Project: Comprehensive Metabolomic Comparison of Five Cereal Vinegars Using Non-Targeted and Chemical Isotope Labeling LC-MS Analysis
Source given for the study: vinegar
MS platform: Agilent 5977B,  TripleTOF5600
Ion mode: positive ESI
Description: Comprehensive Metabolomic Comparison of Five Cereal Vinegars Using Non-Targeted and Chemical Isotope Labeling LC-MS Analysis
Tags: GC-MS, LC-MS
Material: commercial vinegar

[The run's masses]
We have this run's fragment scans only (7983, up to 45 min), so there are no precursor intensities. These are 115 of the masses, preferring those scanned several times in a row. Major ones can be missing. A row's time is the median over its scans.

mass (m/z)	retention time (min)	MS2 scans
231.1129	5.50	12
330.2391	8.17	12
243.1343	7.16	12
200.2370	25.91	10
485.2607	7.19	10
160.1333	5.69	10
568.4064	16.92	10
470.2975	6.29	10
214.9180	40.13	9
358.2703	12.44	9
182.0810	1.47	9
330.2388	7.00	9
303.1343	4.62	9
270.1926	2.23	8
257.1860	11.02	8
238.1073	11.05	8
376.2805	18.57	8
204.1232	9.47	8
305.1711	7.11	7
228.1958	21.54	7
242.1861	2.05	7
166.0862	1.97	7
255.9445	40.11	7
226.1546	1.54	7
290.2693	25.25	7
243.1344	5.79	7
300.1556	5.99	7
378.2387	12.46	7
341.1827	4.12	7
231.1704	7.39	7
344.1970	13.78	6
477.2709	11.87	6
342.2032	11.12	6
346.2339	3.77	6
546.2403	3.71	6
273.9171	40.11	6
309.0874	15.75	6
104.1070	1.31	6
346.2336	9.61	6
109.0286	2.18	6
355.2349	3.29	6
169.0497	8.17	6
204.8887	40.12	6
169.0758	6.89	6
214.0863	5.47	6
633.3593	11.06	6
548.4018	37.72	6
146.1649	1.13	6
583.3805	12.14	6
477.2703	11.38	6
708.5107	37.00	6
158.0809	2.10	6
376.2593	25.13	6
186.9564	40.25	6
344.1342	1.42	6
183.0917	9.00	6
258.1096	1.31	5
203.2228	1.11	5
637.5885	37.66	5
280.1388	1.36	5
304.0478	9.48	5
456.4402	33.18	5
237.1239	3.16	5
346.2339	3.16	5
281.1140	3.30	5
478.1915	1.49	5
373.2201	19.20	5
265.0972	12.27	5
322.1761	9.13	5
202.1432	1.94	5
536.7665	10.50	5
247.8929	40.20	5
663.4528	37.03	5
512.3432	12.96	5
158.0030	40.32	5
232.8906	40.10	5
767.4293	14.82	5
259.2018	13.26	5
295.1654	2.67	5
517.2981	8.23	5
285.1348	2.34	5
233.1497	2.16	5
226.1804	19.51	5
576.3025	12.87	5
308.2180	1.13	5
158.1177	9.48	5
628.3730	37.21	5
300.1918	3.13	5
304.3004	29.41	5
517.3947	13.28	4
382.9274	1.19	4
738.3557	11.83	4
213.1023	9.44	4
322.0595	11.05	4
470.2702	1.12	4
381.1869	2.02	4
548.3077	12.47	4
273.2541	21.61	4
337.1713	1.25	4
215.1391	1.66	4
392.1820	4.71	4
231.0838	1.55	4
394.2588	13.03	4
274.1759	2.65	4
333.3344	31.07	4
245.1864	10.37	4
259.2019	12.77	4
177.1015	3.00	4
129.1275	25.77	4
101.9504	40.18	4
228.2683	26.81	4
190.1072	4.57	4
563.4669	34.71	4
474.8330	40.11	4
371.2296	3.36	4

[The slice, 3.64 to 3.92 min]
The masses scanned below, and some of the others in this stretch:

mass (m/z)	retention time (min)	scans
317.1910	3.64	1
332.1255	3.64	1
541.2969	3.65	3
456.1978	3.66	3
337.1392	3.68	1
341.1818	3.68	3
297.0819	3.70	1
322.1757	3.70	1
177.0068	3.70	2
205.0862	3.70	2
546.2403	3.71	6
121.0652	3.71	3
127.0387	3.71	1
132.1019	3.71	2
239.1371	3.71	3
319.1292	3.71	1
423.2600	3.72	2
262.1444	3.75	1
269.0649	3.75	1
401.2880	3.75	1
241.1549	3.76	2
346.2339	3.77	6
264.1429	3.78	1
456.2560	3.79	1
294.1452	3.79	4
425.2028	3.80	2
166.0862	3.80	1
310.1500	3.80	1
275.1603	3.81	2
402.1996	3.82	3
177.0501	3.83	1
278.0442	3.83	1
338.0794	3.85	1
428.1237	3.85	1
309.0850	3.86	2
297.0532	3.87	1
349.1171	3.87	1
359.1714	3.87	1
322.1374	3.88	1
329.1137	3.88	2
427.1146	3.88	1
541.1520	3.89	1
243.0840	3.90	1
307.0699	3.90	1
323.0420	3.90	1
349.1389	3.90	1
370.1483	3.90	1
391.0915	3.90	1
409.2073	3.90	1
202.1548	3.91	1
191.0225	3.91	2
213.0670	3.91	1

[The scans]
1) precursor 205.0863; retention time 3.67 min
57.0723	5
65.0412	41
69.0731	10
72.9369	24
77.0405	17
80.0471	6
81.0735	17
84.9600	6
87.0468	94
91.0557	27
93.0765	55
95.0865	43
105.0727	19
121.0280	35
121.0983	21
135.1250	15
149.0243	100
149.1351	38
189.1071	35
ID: Best ion formula, uncertain: C12H13O3+. Much of the strong signal is not assigned to this ion.

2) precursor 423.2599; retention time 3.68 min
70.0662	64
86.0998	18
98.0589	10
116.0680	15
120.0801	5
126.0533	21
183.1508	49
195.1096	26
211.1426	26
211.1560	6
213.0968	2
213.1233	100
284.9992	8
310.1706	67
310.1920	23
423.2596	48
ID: C21H35N4O5+; most likely C21H34N4O5 as [M+H]+. No structure assigned. Estimated probability 0.97. Likely class: Polypeptides.
Chance of each structure for C21H34N4O5 [M+H]+:
  0.12 CC(C)CC(N)C(=O)N1CCCC1C(=O)N1CCCC1C(=O)N1CCCC1C(=O)O (in silico)
  0.09 CCC(C)C(N)C(=O)N1CCCC1C(=O)N1CCCC1C(=O)N1CCCC1C(=O)O (in silico)
  0.79 something else
Fragment ions:
  423.2596 precursor
  310.1920 C19H24N3O+
  213.1233 C10H17N2O3+
  211.1560 C10H19N4O+
  195.1096 C5H15N4O4+
  183.1508 C10H19N2O+
  126.0533 C4H6N4O+•
  120.0801 C8H10N+
  70.0662 C4H8N+

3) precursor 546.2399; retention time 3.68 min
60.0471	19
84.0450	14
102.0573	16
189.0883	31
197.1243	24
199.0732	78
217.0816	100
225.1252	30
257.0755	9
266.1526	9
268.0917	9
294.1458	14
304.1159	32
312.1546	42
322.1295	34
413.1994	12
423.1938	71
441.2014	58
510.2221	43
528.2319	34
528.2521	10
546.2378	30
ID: C22H36N5O11+; most likely C22H35N5O11 as [M+H]+. No structure assigned. Estimated probability 0.79.
Fragment ions:
  546.2378 precursor
  528.2319 C22H34N5O10+
  510.2221 C22H32N5O9+
  441.2014 C19H29N4O8+
  423.1938 C15H29N5O9+•
  322.1295 C16H20NO6+
  312.1546 C14H22N3O5+
  294.1458 C14H20N3O4+
  268.0917 C11H14N3O5+
  225.1252 C11H17N2O3+
  217.0816 C8H13N2O5+
  199.0732 C11H9N3O+•
  197.1243 C5H17N4O4+
  189.0883 C7H13N2O4+
  84.0450 C4H6NO+

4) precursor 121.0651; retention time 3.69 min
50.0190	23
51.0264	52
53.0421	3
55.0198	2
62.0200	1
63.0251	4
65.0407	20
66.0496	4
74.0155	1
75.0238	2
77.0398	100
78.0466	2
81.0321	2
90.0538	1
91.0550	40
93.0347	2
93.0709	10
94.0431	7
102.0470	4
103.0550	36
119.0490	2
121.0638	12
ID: The ion is C8H9O+. Estimated probability 1.00.
Fragment ions:
  121.0638 precursor
  103.0550 C8H7+
  93.0709 C7H9+
  91.0550 C7H7+
  77.0398 C6H5+

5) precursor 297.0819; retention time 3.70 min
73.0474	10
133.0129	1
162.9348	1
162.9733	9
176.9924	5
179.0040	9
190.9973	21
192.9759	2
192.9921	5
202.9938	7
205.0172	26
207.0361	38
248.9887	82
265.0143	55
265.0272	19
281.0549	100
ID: Reads as siloxane background ion. Estimated probability 0.95.

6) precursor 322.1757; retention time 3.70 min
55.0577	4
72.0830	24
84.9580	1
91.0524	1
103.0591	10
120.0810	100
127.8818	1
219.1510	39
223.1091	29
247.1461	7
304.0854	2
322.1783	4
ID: Likely Val-Phe-Gly, CC(C)C(N)C(=O)NC(Cc1ccccc1)C(=O)NCC(=O)O or a close isomer (C16H23N3O4, [M+H]+). Estimated probability 0.77.
Fragment ions:
  322.1783 precursor
  247.1461 C14H19N2O2+
  223.1091 C11H15N2O3+
  219.1510 C13H19N2O+
  120.0810 C8H10N+

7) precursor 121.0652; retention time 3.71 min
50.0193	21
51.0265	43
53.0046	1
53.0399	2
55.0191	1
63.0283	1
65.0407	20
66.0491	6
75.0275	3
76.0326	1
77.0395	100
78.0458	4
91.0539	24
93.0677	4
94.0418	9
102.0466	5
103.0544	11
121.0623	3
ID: The ion is C8H9O+. Estimated probability 1.00.
Fragment ions:
  103.0544 C8H7+
  91.0539 C7H7+
  77.0395 C6H5+

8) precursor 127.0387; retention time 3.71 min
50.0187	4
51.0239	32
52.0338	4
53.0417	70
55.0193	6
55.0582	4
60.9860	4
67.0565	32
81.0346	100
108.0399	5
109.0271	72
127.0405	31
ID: Best ion formula, uncertain: C6H7O3+. Possibly formed in the source.

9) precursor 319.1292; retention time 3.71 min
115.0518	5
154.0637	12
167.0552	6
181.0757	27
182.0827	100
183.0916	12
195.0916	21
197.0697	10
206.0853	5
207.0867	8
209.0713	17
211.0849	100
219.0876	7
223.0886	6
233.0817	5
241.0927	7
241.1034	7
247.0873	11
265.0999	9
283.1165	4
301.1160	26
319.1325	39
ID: C16H19N2O5+; most likely C16H18N2O5 as [M+H]+. No structure assigned. Estimated probability 0.94.
Chance of each structure for C16H18N2O5 [M+H]+:
  0.15 1-(1H-benzo[f]benzimidazol-2-yl)pentane-1,2,3,4,5-pentol, OCC(O)C(O)C(O)C(O)c1nc2cc3ccccc3cc2[nH]1
  0.13 1-(1H-perimidin-2-yl)pentane-1,2,3,4,5-pentol, OCC(O)C(O)C(O)C(O)C1=Nc2cccc3cccc(c23)N1
  0.12 1-(9H-pyrido[3,4-b]indol-1-yl)pentane-1,2,3,4,5-pentol, OCC(O)C(O)C(O)C(O)c1nccc2c1[nH]c1ccccc12 (in silico)
  0.05 OCc1cc2c([nH]c3ccccc32)c(C(O)C(O)C(O)CO)n1
  0.55 something else
Fragment ions:
  319.1325 precursor
  247.0873 C16H11N2O+
  233.0817 C13H13O4+
  223.0886 C14H11N2O+
  211.0849 C10H13NO4+•
  209.0713 C13H9N2O+
  195.0916 C13H11N2+
  183.0916 C12H11N2+
  182.0827 C9H12NO3+
  181.0757 C12H9N2+
  154.0637 C8H10O3+•

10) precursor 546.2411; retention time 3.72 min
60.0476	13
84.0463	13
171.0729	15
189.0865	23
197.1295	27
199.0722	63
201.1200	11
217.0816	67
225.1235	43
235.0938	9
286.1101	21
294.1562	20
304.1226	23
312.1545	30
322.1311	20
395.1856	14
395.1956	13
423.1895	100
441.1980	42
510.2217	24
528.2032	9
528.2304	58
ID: C22H36N5O11+; most likely C22H35N5O11 as [M+H]+. No structure assigned. Estimated probability 0.78.
Fragment ions:
  528.2304 C22H34N5O10+
  510.2217 C22H32N5O9+
  441.1980 C19H29N4O8+
  322.1311 C16H20NO6+
  312.1545 C14H22N3O5+
  235.0938 C8H15N2O6+
  225.1235 C11H17N2O3+
  217.0816 C8H13N2O5+
  199.0722 C8H11N2O4+
  197.1295 C10H17N2O2+
  189.0865 C7H13N2O4+

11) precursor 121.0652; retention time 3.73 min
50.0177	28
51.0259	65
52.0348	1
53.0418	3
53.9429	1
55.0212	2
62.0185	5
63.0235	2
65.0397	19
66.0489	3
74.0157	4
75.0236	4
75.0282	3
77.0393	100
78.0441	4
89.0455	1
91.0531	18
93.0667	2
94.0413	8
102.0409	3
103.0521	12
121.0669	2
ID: Best ion formula, uncertain: C8H9O+. Possibly formed in the source.

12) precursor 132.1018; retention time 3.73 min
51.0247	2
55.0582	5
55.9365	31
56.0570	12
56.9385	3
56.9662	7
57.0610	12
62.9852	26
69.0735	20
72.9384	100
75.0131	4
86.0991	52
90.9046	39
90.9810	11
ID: The ion is C6H14NO2+. This scan alone may not settle the call. Much of the strong signal is not assigned to this ion.

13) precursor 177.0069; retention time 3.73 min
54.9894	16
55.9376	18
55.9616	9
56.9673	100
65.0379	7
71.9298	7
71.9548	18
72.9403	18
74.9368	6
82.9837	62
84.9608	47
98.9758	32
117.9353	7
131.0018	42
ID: Reads as inorganic or metal-containing ion. Estimated probability 0.80.

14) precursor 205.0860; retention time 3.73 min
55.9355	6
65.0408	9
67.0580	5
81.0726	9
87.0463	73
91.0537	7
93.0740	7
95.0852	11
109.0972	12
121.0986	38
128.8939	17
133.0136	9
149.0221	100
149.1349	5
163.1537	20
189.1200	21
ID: Best ion formula, uncertain: C12H13O3+. Much of the strong signal is not assigned to this ion.

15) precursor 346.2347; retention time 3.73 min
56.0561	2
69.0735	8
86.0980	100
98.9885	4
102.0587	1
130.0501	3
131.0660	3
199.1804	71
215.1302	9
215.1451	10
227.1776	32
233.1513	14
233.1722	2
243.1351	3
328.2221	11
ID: C16H32N3O5+; most likely C16H31N3O5 as [M+H]+. No structure assigned.

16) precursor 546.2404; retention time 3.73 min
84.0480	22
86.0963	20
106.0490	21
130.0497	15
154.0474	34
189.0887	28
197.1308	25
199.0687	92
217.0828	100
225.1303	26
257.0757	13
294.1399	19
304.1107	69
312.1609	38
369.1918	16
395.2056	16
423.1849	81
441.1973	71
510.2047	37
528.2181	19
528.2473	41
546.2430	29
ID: C22H36N5O11+; most likely C22H35N5O11 as [M+H]+. No structure assigned. Estimated probability 0.76.
Fragment ions:
  546.2430 precursor
  441.1973 C19H29N4O8+
  423.1849 C18H31O11+
  312.1609 C19H22NO3+
  304.1107 C6H18N5O9+
  294.1399 C9H20N5O6+
  217.0828 C8H13N2O5+
  189.0887 C7H13N2O4+
  130.0497 C5H8NO3+
  86.0963 C5H12N+

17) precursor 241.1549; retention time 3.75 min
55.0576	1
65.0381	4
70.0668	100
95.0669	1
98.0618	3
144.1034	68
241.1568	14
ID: The ion is C12H21N2O3+. This scan alone may not settle the call. Much of the strong signal is not assigned to this ion.

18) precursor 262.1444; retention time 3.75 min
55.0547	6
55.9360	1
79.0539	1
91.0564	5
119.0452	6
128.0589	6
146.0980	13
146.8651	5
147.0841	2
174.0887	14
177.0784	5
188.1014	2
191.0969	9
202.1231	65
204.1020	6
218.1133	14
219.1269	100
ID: Mass differences fit C2H4O2 to 202.1231. Tentative formulas, best first: C15H20NO3+, score 0.85. Under C15H20NO3+: assigned ions: 204.1020 C12H14NO2+, 202.1231 C13H16NO+, 55.0547 C4H7+.

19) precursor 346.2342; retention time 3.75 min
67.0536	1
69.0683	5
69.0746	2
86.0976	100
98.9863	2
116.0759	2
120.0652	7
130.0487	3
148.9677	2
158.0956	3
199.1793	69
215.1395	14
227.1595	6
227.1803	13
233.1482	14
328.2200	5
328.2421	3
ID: C16H32N3O5+; most likely C16H31N3O5 as [M+H]+. No structure assigned. Estimated probability 0.93. Likely class: Polypeptides. This scan alone may not settle the call.
Fragment ions:
  215.1395 C10H19N2O3+
  120.0652 C4H10NO3+
  86.0976 C5H12N+

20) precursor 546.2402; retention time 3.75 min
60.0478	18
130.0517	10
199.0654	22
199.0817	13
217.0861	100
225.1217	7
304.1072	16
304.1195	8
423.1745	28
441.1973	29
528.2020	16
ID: C22H36N5O11+; most likely C22H35N5O11 as [M+H]+. No structure assigned. This scan alone may not settle the call. Estimated probability 0.76.
Fragment ions:
  441.1973 C19H29N4O8+
  304.1195 C16H18NO5+
  304.1072 C15H16N2O5+•
  217.0861 C13H13O3+
  130.0517 C8H6N2+•

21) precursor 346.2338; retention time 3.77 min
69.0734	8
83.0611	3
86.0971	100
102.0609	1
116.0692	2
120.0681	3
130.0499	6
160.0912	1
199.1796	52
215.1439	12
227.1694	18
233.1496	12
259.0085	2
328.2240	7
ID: C16H32N3O5+; most likely C16H31N3O5 as [M+H]+. No structure assigned. Estimated probability 0.97. Likely class: Polypeptides.
Fragment ions:
  328.2240 C16H30N3O4+
  233.1496 C10H21N2O4+
  215.1439 C15H19O+
  199.1796 C11H23N2O+
  130.0499 C5H8NO3+
  86.0971 C5H12N+

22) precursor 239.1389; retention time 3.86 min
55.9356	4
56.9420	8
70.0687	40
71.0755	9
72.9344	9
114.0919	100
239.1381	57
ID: C12H19N2O3+; most likely C12H18N2O3 as [M+H]+. No structure assigned. Estimated probability 0.90.
Fragment ions:
  239.1381 precursor
  114.0919 C6H12NO+

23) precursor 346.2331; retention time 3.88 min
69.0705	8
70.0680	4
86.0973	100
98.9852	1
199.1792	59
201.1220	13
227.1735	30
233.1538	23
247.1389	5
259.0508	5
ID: C16H32N3O5+; most likely C16H31N3O5 as [M+H]+. No structure assigned. Estimated probability 0.91. Likely class: Polypeptides. This scan alone may not settle the call.
Fragment ions:
  233.1538 C15H21O2+
  86.0973 C5H12N+
  69.0705 C5H9+

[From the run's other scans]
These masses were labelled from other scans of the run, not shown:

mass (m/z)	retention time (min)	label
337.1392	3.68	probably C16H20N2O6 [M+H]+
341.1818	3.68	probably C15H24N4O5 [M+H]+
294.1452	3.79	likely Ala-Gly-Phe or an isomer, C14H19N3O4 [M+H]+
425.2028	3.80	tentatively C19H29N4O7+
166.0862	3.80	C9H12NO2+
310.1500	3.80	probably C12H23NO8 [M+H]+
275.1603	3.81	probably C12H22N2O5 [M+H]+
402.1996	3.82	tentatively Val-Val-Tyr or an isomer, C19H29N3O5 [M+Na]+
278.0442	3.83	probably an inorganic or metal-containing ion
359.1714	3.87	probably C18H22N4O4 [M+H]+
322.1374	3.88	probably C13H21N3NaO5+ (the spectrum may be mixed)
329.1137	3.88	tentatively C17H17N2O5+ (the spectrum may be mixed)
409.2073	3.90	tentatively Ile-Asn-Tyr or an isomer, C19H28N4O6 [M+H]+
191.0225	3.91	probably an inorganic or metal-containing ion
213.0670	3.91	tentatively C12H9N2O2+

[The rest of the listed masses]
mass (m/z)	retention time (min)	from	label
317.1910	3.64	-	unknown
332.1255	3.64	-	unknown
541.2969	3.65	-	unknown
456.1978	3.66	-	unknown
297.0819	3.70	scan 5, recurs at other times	probably a siloxane background ion (perhaps background, or a peak's tail)
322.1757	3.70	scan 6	likely Val-Phe-Gly or an isomer, C16H23N3O4 [M+H]+
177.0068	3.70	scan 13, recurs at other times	probably an inorganic or metal-containing ion (perhaps background, or a peak's tail)
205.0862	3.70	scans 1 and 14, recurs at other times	tentatively C12H13O3+ (the spectrum may be mixed) (perhaps background, or a peak's tail)
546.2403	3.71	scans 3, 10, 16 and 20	probably C22H35N5O11 [M+H]+
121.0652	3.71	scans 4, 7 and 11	C8H9O+
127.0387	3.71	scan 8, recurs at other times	tentatively C6H7O3+ (perhaps background, or a peak's tail)
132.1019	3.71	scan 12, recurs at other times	probably C6H14NO2+ (the spectrum may be mixed) (perhaps background, or a peak's tail)
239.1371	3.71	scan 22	probably C12H18N2O3 [M+H]+
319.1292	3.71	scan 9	probably C16H18N2O5 [M+H]+
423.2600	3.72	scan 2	probably C21H34N4O5 [M+H]+
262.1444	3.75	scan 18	unknown
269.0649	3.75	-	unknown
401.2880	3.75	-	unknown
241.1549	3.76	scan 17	probably C12H21N2O3+ (the spectrum may be mixed)
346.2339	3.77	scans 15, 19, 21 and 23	probably C16H31N3O5 [M+H]+
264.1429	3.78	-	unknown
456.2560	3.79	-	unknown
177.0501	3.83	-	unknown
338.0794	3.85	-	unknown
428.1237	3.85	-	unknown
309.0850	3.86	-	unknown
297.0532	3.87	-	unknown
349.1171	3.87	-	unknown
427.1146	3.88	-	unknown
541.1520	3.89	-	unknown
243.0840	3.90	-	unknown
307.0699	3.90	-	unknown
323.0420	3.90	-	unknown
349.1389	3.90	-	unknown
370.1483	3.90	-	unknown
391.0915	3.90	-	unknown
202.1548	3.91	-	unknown